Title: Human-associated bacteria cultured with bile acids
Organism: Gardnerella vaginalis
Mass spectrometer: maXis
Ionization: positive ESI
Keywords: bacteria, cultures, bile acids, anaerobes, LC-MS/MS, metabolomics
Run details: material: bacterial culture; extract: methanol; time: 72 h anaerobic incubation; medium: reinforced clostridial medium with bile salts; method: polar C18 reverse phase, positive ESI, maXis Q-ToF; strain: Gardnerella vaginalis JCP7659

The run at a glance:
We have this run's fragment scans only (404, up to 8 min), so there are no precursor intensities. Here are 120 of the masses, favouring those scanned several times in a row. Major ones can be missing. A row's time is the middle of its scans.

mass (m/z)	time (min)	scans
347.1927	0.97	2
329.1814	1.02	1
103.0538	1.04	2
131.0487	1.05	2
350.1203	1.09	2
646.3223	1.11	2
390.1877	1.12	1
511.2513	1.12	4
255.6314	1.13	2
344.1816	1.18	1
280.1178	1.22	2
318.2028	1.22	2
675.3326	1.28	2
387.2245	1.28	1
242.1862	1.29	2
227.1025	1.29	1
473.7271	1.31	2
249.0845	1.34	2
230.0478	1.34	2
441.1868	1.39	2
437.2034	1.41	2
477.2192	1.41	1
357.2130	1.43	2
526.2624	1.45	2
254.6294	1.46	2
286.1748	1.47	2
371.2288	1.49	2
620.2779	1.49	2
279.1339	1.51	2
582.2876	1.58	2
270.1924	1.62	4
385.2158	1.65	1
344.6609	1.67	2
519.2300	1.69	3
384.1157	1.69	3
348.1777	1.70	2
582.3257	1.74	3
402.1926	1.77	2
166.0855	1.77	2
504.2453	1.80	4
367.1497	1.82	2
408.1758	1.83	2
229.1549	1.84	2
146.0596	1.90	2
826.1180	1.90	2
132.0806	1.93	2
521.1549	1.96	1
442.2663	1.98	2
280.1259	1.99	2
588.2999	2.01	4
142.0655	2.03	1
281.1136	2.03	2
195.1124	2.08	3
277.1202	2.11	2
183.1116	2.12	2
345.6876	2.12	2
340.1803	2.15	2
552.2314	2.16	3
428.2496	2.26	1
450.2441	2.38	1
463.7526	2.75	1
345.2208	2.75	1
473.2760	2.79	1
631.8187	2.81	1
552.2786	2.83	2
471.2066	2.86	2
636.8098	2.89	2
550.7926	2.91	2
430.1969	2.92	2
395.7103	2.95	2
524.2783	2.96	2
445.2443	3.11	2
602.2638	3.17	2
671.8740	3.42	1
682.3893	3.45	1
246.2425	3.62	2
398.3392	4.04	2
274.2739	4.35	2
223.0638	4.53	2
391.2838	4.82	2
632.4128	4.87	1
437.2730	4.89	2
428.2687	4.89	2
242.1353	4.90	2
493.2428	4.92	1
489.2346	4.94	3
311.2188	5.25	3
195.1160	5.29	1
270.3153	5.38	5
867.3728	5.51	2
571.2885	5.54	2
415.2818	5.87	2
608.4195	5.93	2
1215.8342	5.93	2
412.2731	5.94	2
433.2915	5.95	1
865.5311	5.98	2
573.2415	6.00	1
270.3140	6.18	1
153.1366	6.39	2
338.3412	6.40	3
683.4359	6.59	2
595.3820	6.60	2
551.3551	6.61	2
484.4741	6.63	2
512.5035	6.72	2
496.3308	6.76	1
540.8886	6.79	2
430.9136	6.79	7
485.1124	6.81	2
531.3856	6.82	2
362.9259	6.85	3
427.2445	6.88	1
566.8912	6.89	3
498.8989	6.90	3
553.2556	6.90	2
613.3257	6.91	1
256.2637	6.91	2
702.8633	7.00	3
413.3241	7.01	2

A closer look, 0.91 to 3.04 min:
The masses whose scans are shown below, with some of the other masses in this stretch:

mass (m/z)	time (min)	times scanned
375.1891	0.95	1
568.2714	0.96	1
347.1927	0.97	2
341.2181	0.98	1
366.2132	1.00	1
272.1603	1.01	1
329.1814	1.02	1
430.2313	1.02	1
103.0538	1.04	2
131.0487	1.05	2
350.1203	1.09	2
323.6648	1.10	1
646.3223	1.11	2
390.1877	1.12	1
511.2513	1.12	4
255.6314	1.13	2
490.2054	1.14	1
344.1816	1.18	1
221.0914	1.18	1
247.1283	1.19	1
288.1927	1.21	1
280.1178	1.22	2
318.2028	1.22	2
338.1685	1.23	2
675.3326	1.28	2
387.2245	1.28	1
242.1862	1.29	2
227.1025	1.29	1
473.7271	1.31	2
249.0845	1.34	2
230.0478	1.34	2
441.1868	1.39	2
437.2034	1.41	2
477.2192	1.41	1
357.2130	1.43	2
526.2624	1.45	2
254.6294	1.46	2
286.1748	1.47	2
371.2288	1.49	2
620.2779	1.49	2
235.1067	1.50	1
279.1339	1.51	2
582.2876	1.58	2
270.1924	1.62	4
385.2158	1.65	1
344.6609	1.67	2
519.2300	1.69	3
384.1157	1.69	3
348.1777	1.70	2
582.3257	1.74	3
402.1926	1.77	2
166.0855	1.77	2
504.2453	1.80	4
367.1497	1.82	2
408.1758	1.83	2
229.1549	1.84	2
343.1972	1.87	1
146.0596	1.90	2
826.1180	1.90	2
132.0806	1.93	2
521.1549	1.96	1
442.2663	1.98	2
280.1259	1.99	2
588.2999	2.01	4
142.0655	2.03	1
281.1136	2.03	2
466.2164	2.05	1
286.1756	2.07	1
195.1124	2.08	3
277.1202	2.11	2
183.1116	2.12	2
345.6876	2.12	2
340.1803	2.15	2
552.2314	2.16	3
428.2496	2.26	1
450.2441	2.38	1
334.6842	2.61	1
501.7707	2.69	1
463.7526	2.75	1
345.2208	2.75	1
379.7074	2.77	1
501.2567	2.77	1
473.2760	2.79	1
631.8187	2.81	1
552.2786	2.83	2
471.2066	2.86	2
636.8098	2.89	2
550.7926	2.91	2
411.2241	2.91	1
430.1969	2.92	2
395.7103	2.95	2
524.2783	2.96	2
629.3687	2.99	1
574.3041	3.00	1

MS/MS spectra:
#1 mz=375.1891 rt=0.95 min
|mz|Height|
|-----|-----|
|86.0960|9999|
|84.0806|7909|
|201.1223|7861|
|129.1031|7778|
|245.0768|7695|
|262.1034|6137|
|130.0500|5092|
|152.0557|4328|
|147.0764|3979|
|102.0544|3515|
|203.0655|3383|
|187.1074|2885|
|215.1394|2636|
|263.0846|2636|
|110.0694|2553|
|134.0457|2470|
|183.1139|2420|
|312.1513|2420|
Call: Likely formula C15H26N4O7 ([M+H]+, ion C15H27N4O7+). This scan alone may not settle the call. Confidence 0.72.
Candidates for C15H26N4O7 [M+H]+, with the chance of each:
- Leu-Asn-Glu, CC(C)CC(N)C(=O)NC(CC(N)=O)C(=O)NC(CCC(=O)O)C(=O)O, p=0.05
- Ile-Asn-Glu, CCC(C)C(N)C(=O)NC(CC(N)=O)C(=O)NC(CCC(=O)O)C(=O)O, p=0.05
- not listed, p=0.90
Peak formulas, by exact mass:
- m/z 262.1034 C9H16N3O6+
- m/z 245.0768 C9H13N2O6+
- m/z 215.1394 C10H19N2O3+
- m/z 203.0655 C7H11N2O5+
- m/z 201.1223 C9H17N2O3+
- m/z 187.1074 C8H15N2O3+
- m/z 152.0557 C4H10NO5+
- m/z 147.0764 C5H11N2O3+
- m/z 134.0457 C4H8NO4+
- m/z 130.0500 C5H8NO3+
- m/z 129.1031 C6H13N2O+
- m/z 102.0544 C4H8NO2+
- m/z 86.0960 C5H12N+
- m/z 84.0806 C5H10N+

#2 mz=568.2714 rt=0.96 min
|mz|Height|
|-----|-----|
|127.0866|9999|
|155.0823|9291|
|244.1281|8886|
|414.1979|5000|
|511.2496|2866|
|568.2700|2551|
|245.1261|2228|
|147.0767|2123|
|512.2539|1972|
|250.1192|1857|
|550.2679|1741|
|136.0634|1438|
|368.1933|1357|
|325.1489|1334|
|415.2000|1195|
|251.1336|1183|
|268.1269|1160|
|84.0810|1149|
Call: Likely formula C24H37N7O9 ([M+H]+, ion C24H38N7O9+). Confidence 0.86.
Candidates for C24H37N7O9 [M+H]+, with the chance of each:
- NCC(=O)N1CCCC1C(=O)N1CC(O)CC1C(=O)NCC(=O)N1CCCC1C(=O)NC(CCC(N)=O)C(=O)O (in silico), p=0.11
- not listed, p=0.89
Peak formulas, by exact mass:
- m/z 568.2700 C24H38N7O9+ precursor
- m/z 511.2496 C22H35N6O8+
- m/z 414.1979 C17H28N5O7+
- m/z 250.1192 C12H16N3O3+
- m/z 155.0823 C7H11N2O2+
- m/z 147.0767 C5H11N2O3+
- m/z 136.0634 C7H8N2O+•
- m/z 127.0866 C6H11N2O+
- m/z 84.0810 C5H10N+

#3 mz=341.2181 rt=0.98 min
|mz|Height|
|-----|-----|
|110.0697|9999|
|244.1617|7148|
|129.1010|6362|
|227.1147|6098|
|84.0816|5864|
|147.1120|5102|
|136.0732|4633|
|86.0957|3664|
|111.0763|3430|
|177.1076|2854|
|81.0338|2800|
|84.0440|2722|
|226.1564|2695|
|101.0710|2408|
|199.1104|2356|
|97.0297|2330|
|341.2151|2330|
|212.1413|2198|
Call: Tentative composition C16H29N4O4+. This scan alone may not settle the call.

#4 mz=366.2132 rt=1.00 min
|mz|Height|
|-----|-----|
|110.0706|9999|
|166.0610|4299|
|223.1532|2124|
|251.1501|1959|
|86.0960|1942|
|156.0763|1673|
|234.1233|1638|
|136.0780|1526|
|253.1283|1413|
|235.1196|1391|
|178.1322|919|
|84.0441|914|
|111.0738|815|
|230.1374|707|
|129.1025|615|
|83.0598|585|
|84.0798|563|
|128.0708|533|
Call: [M+H]+ of C17H27N5O4; a weak lead is CCC(C)C(N)C(=O)NC(Cc1cnc[nH]1)C(=O)N1CCCC1C(=O)O or something close to it. Confidence 0.52.
Peak formulas, by exact mass:
- m/z 253.1283 C11H17N4O3+
- m/z 251.1501 C12H19N4O2+
- m/z 235.1196 C11H15N4O2+
- m/z 234.1233 C12H16N3O2+
- m/z 166.0610 C7H8N3O2+
- m/z 156.0763 C6H10N3O2+
- m/z 129.1025 C6H13N2O+
- m/z 128.0708 C6H10NO2+
- m/z 110.0706 C5H8N3+
- m/z 86.0960 C5H12N+
- m/z 84.0798 C5H10N+
- m/z 84.0441 C4H6NO+
- m/z 83.0598 C4H7N2+

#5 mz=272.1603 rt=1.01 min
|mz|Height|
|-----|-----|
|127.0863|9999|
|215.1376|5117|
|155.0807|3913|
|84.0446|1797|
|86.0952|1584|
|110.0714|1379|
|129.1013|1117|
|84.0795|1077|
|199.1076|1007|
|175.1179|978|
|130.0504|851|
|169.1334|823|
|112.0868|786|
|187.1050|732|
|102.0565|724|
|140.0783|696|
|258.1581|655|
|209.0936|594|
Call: [M+H]+ of C12H21N3O4; a weak lead is Gly-Pro-Val, CC(C)C(NC(=O)C1CCCN1C(=O)CN)C(=O)O or something close to it. Confidence 0.63.
Peak formulas, by exact mass:
- m/z 199.1076 C9H15N2O3+
- m/z 169.1334 C9H17N2O+
- m/z 155.0807 C7H11N2O2+
- m/z 130.0504 C5H8NO3+
- m/z 129.1013 C6H13N2O+
- m/z 127.0863 C6H11N2O+
- m/z 112.0868 C5H10N3+
- m/z 110.0714 C5H8N3+
- m/z 84.0446 C4H6NO+

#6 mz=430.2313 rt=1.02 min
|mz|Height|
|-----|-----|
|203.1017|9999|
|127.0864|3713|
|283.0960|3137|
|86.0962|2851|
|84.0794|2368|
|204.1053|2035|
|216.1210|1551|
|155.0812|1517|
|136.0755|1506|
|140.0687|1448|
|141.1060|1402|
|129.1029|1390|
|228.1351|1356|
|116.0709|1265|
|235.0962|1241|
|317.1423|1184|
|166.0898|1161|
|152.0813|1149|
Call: Likely formula C18H31N5O7 ([M+H]+, ion C18H32N5O7+). This scan alone may not settle the call. Confidence 0.90.
Peak formulas, by exact mass:
- m/z 283.0960 C15H13N3O3+•
- m/z 235.0962 C13H15O4+
- m/z 228.1351 C10H18N3O3+
- m/z 203.1017 C8H15N2O4+
- m/z 155.0812 C7H11N2O2+
- m/z 152.0813 C7H10N3O+
- m/z 140.0687 C5H8N4O+•
- m/z 136.0755 C8H10NO+
- m/z 129.1029 C6H13N2O+
- m/z 127.0864 C6H11N2O+
- m/z 116.0709 C5H10NO2+
- m/z 86.0962 C5H12N+

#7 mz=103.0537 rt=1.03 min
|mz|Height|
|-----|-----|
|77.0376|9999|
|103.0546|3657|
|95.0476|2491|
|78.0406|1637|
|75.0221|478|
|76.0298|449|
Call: Composition C8H7+; not identified further. This scan alone may not settle the call. Confidence 0.98.
Peak formulas, by exact mass:
- m/z 103.0546 C8H7+ precursor
- m/z 77.0376 C6H5+

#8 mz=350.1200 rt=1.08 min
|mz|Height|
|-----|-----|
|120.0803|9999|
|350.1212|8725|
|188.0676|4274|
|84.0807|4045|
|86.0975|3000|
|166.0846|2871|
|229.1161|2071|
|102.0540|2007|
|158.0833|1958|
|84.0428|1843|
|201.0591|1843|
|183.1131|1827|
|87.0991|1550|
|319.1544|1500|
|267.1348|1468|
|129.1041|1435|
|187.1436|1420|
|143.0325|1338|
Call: Tentative composition C15H21NNaO7+. This scan alone may not settle the call. Confidence 0.78.
Peak formulas, by exact mass:
- m/z 350.1212 C15H21NNaO7+ precursor
- m/z 188.0676 C9H11NNaO2+
- m/z 166.0846 C7H13NNaO2+
- m/z 120.0803 C8H10N+
- m/z 102.0540 C4H8NO2+
- m/z 84.0807 C5H10N+
- m/z 84.0428 C2H7NNaO+

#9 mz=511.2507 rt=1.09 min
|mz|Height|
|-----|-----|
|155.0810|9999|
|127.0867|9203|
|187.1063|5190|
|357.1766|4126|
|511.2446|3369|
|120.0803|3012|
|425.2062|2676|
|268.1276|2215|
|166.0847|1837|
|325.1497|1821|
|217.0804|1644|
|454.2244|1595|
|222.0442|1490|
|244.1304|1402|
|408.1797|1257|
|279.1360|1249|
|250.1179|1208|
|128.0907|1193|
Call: [M+H]+ of C22H34N6O8; a weak lead is CC(NC(=O)C1CCCN1C(=O)CNC(=O)C1CC(O)CN1C(=O)C1CCCN1C(=O)CN)C(=O)O or something close to it. Confidence 0.65.
Peak formulas, by exact mass:
- m/z 357.1766 C15H25N4O6+
- m/z 325.1497 C14H21N4O5+
- m/z 279.1360 C15H15N6+
- m/z 250.1179 C12H16N3O3+
- m/z 217.0804 C6H11N5O4+•
- m/z 166.0847 C7H10N4O+•
- m/z 155.0810 C7H11N2O2+
- m/z 127.0867 C6H11N2O+
- m/z 120.0803 C8H10N+

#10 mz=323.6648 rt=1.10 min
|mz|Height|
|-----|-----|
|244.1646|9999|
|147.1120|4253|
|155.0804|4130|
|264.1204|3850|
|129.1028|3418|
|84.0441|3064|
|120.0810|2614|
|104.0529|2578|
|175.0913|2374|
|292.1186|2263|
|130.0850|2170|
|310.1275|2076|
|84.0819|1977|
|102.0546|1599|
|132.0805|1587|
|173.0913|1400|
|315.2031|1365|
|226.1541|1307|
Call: By mass alone: 120.0810 C8H10N+, 102.0546 C4H8NO2+, 84.0441 C4H6NO+. Commonly read as 120.0810 (phenylalanine immonium), 84.0441 (glutamate or glutamine fragment), though other structures fit. No formula scored well. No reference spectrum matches.

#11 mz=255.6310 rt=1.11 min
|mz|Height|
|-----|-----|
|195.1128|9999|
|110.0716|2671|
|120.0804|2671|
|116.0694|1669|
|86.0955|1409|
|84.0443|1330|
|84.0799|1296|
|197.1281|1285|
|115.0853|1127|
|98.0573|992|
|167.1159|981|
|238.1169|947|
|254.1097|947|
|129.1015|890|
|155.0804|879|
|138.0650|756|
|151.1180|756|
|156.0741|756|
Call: No formula scored well. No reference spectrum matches.

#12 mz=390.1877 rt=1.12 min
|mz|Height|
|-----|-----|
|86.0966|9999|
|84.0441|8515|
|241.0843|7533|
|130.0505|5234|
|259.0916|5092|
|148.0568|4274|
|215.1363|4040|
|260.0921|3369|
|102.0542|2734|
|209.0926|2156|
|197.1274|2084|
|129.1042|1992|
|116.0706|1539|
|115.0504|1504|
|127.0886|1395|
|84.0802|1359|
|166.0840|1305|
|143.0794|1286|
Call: [M+H]+ of C16H27N3O8; a weak lead is Glu-Leu-Glu, CC(C)CC(NC(=O)C(N)CCC(=O)O)C(=O)NC(CCC(=O)O)C(=O)O or something close to it. This scan alone may not settle the call. Confidence 0.52.
Peak formulas, by exact mass:
- m/z 260.0921 C14H14NO4+
- m/z 259.0916 C10H15N2O6+
- m/z 241.0843 C13H11N3O2+•
- m/z 209.0926 C10H13N2O3+
- m/z 197.1274 C10H17N2O2+
- m/z 130.0505 C5H8NO3+
- m/z 116.0706 C5H10NO2+
- m/z 115.0504 C4H7N2O2+
- m/z 102.0542 C4H8NO2+
- m/z 86.0966 C5H12N+
- m/z 84.0802 C5H10N+
- m/z 84.0441 C4H6NO+

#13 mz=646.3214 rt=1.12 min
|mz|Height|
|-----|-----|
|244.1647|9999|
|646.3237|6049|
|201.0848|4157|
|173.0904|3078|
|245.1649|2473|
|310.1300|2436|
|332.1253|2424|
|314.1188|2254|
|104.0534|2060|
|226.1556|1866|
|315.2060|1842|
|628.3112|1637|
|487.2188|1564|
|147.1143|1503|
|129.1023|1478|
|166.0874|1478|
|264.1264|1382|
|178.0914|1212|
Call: [M+H]+ of C27H47N7O9S; a weak lead is CSCCC(NC(=O)C(C)NC(=O)C(N)CCC(=O)O)C(=O)NC(C)C(=O)N1CCCC1C(=O)NC(CCCCN)C(=O)O or something close to it. Confidence 0.66. Likely class: Polypeptides. This scan alone may not settle the call.
Peak formulas, by exact mass:
- m/z 646.3237 C27H48N7O9S+ precursor
- m/z 628.3112 C27H46N7O8S+
- m/z 315.2060 C19H27N2O2+
- m/z 245.1649 C15H21N2O+
- m/z 244.1647 C11H22N3O3+
- m/z 226.1556 C11H20N3O2+
- m/z 201.0848 C6H11N5O3+•
- m/z 129.1023 C6H13N2O+
- m/z 104.0534 C4H10NS+

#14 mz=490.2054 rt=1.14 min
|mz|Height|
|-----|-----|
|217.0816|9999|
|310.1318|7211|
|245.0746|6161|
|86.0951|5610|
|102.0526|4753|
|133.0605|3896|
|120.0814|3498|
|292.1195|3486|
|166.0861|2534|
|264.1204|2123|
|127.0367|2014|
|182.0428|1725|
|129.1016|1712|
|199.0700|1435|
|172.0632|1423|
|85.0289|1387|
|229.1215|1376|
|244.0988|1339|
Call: By mass alone: 120.0814 C8H10N+, 85.0289 C4H5O2+. Commonly read as 120.0814 (phenylalanine immonium), though other structures fit. No formula scored well. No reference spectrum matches.

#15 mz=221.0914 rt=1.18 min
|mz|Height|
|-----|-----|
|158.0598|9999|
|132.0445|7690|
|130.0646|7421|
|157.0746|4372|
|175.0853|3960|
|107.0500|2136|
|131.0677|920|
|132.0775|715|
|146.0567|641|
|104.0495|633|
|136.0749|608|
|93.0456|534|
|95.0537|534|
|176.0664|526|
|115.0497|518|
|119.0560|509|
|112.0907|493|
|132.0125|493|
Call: Tentatively Oxindolylalanine, NC(CC1C(=O)Nc2ccccc21)C(=O)O (C11H12N2O3, [M+H]+). Confidence 0.53.
Candidates for C11H12N2O3 [M+H]+, with the chance of each:
- Oxindolylalanine, NC(CC1C(=O)Nc2ccccc21)C(=O)O, p=0.53
- not listed, p=0.47
Peak formulas, by exact mass:
- m/z 158.0598 C10H8NO+
- m/z 136.0749 C8H10NO+
- m/z 132.0445 C8H6NO+
- m/z 130.0646 C9H8N+
- m/z 115.0497 C4H7N2O2+
- m/z 107.0500 C7H7O+
- m/z 104.0495 C7H6N+
- m/z 93.0456 C5H5N2+

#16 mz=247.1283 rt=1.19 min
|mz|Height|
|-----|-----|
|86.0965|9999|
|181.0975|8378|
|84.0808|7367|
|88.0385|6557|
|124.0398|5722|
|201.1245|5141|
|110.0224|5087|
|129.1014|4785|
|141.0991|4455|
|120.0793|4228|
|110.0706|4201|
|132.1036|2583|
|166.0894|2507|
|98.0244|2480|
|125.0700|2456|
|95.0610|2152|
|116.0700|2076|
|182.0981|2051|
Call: Tentative composition C10H19N2O5+. Confidence 0.90.
Candidates for C10H18N2O5 [M+H]+, with the chance of each:
- aspartylleucine, CC(C)CC(NC(=O)C(N)CC(=O)O)C(=O)O, p=0.15
- Asp-Ile, CCC(C)C(NC(=O)C(N)CC(=O)O)C(=O)O, p=0.08
- Leu-Asp, CC(C)CC(N)C(=O)NC(CC(=O)O)C(=O)O, p=0.04
- not listed, p=0.73
Peak formulas, by exact mass:
- m/z 201.1245 C9H17N2O3+
- m/z 181.0975 C9H13N2O2+
- m/z 129.1014 C6H13N2O+
- m/z 125.0700 C6H9N2O+
- m/z 124.0398 C6H6NO2+
- m/z 116.0700 C5H10NO2+
- m/z 98.0244 C4H4NO2+
- m/z 95.0610 C5H7N2+
- m/z 88.0385 C3H6NO2+
- m/z 86.0965 C5H12N+
- m/z 84.0808 C5H10N+

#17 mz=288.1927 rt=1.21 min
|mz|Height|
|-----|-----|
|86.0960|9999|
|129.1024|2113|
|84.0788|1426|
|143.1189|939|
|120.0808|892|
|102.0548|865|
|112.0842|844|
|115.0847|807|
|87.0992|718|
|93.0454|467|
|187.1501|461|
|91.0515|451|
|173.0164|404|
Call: Likely formula C13H25N3O4 ([M+H]+, ion C13H26N3O4+). Confidence 0.87.
Candidates for C13H25N3O4 [M+H]+, with the chance of each:
- Leu-Gly-Val, CC(C)CC(N)C(=O)NCC(=O)NC(C(=O)O)C(C)C, p=0.20
- Gly-Ile-Val, CCC(C)C(NC(=O)CN)C(=O)NC(C(=O)O)C(C)C, p=0.09
- Gly-Val-Ile, CCC(C)C(NC(=O)C(NC(=O)CN)C(C)C)C(=O)O, p=0.05
- not listed, p=0.66
Peak formulas, by exact mass:
- m/z 129.1024 C6H13N2O+
- m/z 120.0808 C8H10N+
- m/z 102.0548 C4H8NO2+
- m/z 93.0454 C5H5N2+
- m/z 86.0960 C5H12N+

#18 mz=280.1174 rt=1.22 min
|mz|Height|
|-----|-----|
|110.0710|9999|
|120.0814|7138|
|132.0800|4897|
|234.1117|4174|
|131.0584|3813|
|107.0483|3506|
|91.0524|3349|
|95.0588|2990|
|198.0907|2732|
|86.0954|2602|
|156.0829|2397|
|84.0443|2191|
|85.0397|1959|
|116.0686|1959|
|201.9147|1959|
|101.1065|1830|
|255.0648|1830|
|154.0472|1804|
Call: Tentative composition C14H18NO5+. Much of the strong signal is not assigned to this ion.

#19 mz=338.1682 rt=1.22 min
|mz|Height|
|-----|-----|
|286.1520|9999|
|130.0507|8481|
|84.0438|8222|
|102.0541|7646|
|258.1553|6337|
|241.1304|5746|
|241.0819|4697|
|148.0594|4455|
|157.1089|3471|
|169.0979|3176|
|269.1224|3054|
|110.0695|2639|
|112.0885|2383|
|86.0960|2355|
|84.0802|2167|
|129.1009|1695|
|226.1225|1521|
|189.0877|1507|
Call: Tentative composition C14H25N3NaO5+. Another ion of the same compound would help confirm this. Confidence 0.81.
Peak formulas, by exact mass:
- m/z 241.0819 C10H13N2O5+
- m/z 130.0507 C5H8NO3+
- m/z 110.0695 C3H9N3Na+
- m/z 102.0541 C4H8NO2+
- m/z 86.0960 C5H12N+
- m/z 84.0802 C5H10N+
- m/z 84.0438 C4H6NO+

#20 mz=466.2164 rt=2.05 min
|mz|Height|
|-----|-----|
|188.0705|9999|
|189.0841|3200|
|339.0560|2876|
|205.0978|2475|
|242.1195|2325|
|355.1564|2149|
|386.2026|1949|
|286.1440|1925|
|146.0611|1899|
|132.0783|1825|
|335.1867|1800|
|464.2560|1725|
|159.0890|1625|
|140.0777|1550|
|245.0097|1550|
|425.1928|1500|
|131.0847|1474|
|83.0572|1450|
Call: By mass alone: 131.0847 C10H11+. No formula scored well. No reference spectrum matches.

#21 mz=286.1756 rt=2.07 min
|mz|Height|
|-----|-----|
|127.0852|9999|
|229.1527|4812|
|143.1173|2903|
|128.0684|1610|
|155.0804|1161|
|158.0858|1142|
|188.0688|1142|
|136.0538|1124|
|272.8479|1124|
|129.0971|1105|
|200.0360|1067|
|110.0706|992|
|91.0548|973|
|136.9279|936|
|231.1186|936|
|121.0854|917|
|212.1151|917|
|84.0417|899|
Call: Composition C13H24N3O4+; not identified further. This scan alone may not settle the call.

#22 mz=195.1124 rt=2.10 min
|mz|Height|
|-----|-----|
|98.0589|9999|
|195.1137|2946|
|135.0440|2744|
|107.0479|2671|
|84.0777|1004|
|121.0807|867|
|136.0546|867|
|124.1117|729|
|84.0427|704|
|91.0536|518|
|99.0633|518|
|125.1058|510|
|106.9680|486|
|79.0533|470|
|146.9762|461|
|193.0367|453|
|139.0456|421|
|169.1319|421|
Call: Tentative composition C10H15N2O2+.

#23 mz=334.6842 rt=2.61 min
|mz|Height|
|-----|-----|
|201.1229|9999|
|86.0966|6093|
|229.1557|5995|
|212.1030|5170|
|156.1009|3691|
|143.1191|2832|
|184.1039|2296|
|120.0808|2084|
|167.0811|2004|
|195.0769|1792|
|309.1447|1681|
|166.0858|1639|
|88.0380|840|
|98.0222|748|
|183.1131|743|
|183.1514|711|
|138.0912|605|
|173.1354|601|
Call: By mass alone: 120.0808 C8H10N+, 86.0966 C5H12N+. Commonly read as 120.0808 (phenylalanine immonium), 86.0966 (leucine or isoleucine immonium), though other structures fit. No formula scored well. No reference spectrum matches.

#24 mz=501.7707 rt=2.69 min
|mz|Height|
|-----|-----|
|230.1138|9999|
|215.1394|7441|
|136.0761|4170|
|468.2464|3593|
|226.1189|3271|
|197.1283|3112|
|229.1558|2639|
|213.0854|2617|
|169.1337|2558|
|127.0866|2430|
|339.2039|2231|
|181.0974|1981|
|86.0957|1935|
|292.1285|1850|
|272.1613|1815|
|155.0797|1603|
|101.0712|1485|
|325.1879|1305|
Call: By mass alone: 136.0761 C8H10NO+, 101.0712 C4H9N2O+, 86.0957 C5H12N+. Commonly read as 136.0761 (tyrosine immonium), 86.0957 (leucine or isoleucine immonium), though other structures fit. No formula scored well. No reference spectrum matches.

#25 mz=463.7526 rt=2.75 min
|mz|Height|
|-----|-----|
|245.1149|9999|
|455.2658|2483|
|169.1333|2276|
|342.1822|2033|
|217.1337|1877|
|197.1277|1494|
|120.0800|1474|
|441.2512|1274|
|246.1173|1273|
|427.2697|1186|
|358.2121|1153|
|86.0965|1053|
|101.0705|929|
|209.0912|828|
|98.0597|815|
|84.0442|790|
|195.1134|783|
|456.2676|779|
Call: By mass alone: 120.0800 C8H10N+, 101.0705 C4H9N2O+, 86.0965 C5H12N+, 84.0442 C4H6NO+. No formula scored well. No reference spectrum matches.

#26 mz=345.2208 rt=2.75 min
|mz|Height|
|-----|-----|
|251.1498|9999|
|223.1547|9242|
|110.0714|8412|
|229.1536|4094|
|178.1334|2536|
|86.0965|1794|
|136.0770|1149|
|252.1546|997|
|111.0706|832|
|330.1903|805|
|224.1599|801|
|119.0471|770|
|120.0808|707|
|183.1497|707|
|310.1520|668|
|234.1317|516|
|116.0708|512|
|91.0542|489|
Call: Reads as magnesium adduct ion (MgC13H34N2O5Na+). Confidence 0.51.

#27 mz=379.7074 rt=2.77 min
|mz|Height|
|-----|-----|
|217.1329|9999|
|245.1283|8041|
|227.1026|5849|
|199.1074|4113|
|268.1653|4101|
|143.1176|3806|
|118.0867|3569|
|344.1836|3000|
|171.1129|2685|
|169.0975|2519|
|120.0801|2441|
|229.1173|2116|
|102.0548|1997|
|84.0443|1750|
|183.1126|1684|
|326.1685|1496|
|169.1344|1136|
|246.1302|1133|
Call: By mass alone: 169.1344 C9H17N2O+, 120.0801 C8H10N+, 118.0867 C5H12NO2+, 102.0548 C4H8NO2+, 84.0443 C4H6NO+. Commonly read as 120.0801 (phenylalanine immonium), 84.0443 (glutamate or glutamine fragment), though other structures fit. No formula scored well. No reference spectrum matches.

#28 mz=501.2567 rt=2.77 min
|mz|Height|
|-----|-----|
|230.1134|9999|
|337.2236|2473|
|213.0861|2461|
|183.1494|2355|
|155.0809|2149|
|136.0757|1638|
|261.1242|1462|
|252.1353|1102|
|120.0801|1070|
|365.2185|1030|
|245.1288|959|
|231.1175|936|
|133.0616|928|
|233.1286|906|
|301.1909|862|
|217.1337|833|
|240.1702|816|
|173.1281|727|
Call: By mass alone: 120.0801 C8H10N+. No formula scored well. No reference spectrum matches.

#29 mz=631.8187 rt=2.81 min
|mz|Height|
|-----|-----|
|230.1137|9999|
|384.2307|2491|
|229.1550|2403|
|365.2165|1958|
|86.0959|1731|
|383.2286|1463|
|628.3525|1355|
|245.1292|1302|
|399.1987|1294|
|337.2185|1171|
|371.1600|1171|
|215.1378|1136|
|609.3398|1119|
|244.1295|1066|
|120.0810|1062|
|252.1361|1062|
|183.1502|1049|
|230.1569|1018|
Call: By mass alone: 120.0810 C8H10N+, 86.0959 C5H12N+. Commonly read as 86.0959 (leucine or isoleucine immonium), though other structures fit. No formula scored well. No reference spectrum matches.

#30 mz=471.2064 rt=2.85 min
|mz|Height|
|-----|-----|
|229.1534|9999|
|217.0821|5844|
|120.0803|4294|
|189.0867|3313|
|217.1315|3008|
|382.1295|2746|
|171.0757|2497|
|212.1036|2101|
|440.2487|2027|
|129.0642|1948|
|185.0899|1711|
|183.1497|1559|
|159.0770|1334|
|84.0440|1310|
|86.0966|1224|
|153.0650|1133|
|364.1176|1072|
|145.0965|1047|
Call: By mass alone: 171.0757 C7H11N2O3+, 145.0965 C6H13N2O2+, 120.0803 C8H10N+, 86.0966 C5H12N+, 84.0440 C4H6NO+. Commonly read as 120.0803 (phenylalanine immonium), though other structures fit. No formula scored well. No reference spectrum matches.

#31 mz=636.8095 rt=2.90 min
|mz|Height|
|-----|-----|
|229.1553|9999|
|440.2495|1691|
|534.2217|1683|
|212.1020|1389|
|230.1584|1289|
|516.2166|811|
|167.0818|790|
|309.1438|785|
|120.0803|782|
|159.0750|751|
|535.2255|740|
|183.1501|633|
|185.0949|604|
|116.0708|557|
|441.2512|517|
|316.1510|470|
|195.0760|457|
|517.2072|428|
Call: By mass alone: 120.0803 C8H10N+, 116.0708 C5H10NO2+. No formula scored well. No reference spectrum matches.

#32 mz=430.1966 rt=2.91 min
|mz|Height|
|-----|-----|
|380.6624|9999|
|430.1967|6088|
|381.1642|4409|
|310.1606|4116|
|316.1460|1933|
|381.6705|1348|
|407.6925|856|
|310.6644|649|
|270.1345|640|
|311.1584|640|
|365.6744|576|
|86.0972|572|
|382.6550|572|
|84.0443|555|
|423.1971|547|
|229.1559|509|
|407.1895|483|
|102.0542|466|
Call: By mass alone: 86.0972 C5H12N+, 84.0443 C4H6NO+. No formula scored well. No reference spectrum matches.

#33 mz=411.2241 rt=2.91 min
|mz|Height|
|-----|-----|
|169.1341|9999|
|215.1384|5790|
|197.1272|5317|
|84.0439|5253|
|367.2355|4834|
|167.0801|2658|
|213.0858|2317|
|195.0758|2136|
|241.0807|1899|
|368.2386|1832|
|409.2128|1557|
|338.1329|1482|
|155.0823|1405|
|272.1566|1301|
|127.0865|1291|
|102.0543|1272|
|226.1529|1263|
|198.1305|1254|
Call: Tentative composition C19H31N4O6+. This scan alone may not settle the call. Confidence 0.77.
Peak formulas, by exact mass:
- m/z 367.2355 C18H31N4O4+
- m/z 338.1329 C15H20N3O6+
- m/z 241.0807 C10H13N2O5+
- m/z 215.1384 C10H19N2O3+
- m/z 213.0858 C9H13N2O4+
- m/z 195.0758 C9H11N2O3+
- m/z 169.1341 C9H17N2O+
- m/z 155.0823 C7H11N2O2+
- m/z 127.0865 C6H11N2O+
- m/z 102.0543 C4H8NO2+
- m/z 84.0439 C4H6NO+

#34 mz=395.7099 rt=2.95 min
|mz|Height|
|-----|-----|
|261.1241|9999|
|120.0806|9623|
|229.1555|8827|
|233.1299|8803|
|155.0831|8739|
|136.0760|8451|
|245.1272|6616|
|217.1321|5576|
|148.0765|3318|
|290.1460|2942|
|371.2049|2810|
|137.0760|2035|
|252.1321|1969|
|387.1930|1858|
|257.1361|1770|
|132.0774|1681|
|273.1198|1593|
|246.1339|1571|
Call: By mass alone: 136.0760 C8H10NO+, 120.0806 C8H10N+. Commonly read as 136.0760 (tyrosine immonium), 120.0806 (phenylalanine immonium), though other structures fit. No formula scored well. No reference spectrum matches.

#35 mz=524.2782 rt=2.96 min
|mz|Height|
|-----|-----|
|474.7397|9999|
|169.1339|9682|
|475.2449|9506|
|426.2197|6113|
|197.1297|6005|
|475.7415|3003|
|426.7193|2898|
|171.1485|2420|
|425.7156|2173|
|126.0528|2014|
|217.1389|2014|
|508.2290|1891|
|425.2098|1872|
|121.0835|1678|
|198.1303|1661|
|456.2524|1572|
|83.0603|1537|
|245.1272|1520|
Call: By mass alone: 169.1339 C9H17N2O+, 83.0603 C4H7N2+. No formula scored well. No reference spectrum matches.

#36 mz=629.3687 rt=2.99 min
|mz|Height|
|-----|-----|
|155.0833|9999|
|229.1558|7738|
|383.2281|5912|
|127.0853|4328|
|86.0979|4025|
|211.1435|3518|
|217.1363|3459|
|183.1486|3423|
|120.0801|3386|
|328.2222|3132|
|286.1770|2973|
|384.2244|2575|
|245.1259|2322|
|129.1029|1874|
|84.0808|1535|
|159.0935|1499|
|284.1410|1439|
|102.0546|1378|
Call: Tentative composition C32H49N6O7+. This scan alone may not settle the call. Confidence 0.75.
Candidates for C32H48N6O7 [M+H]+, with the chance of each:
- CCC(C)C(NC(=O)C1CCCN1C(=O)C(Cc1ccccc1)NC(=O)C1CCCN1C(=O)CN)C(=O)NC(C(=O)O)C(C)C, p=0.15
- not listed, p=0.85
Peak formulas, by exact mass:
- m/z 384.2244 C17H30N5O5+
- m/z 383.2281 C18H31N4O5+
- m/z 328.2222 C16H30N3O4+
- m/z 286.1770 C13H24N3O4+
- m/z 229.1558 C11H21N2O3+
- m/z 211.1435 C11H19N2O2+
- m/z 183.1486 C10H19N2O+
- m/z 129.1029 C6H13N2O+
- m/z 120.0801 C8H10N+
- m/z 102.0546 C4H8NO2+
- m/z 84.0808 C5H10N+

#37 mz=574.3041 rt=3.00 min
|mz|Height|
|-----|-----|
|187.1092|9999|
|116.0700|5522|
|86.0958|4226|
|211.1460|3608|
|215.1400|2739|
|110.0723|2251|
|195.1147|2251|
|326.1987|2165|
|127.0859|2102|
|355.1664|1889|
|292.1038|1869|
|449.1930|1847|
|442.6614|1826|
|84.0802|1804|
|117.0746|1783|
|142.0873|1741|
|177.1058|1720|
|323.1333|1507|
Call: By mass alone: 116.0700 C5H10NO2+, 86.0958 C5H12N+, 84.0802 C5H10N+. Commonly read as 86.0958 (leucine or isoleucine immonium), 84.0802 (lysine or pipecolate immonium), though other structures fit. No formula scored well. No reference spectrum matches.

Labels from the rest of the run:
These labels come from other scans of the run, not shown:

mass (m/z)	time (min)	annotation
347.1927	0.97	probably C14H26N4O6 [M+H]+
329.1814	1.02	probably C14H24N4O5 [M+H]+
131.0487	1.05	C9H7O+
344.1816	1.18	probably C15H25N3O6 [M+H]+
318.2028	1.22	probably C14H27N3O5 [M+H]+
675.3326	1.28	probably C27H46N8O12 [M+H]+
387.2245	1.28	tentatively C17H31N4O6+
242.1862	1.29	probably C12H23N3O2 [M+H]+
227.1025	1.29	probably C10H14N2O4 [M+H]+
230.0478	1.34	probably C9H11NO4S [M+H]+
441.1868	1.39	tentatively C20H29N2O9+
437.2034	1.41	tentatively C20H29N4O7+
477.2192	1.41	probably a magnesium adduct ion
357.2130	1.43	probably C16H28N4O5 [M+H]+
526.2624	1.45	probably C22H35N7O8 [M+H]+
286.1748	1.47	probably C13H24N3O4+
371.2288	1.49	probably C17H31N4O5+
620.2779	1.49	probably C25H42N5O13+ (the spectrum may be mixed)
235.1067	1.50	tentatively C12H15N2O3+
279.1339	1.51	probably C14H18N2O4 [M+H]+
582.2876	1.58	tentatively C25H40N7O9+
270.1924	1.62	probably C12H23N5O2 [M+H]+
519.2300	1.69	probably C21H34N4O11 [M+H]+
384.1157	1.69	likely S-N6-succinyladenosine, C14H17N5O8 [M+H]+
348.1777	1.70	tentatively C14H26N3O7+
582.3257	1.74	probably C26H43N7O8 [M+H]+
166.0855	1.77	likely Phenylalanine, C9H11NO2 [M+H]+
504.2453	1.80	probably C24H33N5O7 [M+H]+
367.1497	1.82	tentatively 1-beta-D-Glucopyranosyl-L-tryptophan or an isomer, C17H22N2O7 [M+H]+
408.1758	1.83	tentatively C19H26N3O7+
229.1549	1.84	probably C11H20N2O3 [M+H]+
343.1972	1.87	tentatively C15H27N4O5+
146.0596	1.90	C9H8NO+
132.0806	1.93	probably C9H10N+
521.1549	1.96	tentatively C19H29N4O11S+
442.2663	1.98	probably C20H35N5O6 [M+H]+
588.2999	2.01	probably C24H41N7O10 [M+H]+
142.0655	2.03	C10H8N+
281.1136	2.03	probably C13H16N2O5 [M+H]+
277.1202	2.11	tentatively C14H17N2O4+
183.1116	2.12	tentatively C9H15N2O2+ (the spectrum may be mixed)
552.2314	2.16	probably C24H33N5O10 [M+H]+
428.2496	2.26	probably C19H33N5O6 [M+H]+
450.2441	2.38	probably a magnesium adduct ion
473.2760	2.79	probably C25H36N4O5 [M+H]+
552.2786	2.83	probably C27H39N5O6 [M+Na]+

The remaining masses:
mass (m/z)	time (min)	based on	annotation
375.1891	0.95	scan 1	probably C15H26N4O7 [M+H]+
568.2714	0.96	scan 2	probably C24H37N7O9 [M+H]+
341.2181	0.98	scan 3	tentatively C16H29N4O4+
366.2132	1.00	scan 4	tentatively CCC(C)C(N)C(=O)NC(Cc1cnc[nH]1)C(=O)N1CCCC1C(=O)O or an isomer, C17H27N5O4 [M+H]+
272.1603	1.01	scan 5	tentatively Gly-Pro-Val or an isomer, C12H21N3O4 [M+H]+
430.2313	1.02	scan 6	probably C18H31N5O7 [M+H]+
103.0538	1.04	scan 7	probably C8H7+
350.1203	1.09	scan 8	tentatively C15H21NNaO7+
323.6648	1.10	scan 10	unlabelled
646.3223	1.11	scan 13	tentatively CSCCC(NC(=O)C(C)NC(=O)C(N)CCC(=O)O)C(=O)NC(C)C(=O)N1CCCC1C(=O)NC(CCCCN)C(=O)O or an isomer, C27H47N7O9S [M+H]+
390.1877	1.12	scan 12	tentatively Glu-Leu-Glu or an isomer, C16H27N3O8 [M+H]+
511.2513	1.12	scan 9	tentatively CC(NC(=O)C1CCCN1C(=O)CNC(=O)C1CC(O)CN1C(=O)C1CCCN1C(=O)CN)C(=O)O or an isomer, C22H34N6O8 [M+H]+
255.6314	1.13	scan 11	unlabelled
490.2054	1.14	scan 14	unlabelled
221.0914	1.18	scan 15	tentatively Oxindolylalanine, C11H12N2O3 [M+H]+
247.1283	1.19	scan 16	tentatively C10H19N2O5+
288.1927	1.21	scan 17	probably C13H25N3O4 [M+H]+
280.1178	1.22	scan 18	tentatively C14H18NO5+ (the spectrum may be mixed)
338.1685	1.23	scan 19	tentatively C14H25N3NaO5+
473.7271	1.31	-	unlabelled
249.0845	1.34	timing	probably [M+Na]+ of the molecule that gives 227.1025 (C10H14N2O4)
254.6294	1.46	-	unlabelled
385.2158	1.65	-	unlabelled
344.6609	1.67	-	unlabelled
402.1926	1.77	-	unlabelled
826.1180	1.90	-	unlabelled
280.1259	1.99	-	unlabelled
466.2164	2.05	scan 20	unlabelled
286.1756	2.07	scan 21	probably C13H24N3O4+
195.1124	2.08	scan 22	tentatively C10H15N2O2+
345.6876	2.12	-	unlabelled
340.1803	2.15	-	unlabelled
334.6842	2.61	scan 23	unlabelled
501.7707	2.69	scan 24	unlabelled
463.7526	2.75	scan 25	unlabelled
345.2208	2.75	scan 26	probably a magnesium adduct ion
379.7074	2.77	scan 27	unlabelled
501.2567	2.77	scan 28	unlabelled
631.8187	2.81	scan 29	unlabelled
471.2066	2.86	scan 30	unlabelled
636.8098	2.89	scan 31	unlabelled
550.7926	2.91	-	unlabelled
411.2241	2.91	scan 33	tentatively C19H31N4O6+
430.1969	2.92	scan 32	unlabelled
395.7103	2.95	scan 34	unlabelled
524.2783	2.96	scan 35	unlabelled
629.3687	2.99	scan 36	tentatively C32H49N6O7+
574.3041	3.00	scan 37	unlabelled

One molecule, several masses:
- At 1.29 min, 2 masses probably come from one molecule, C10H14N2O4: 227.1025 [M+H]+ and 249.0845 [M+Na]+.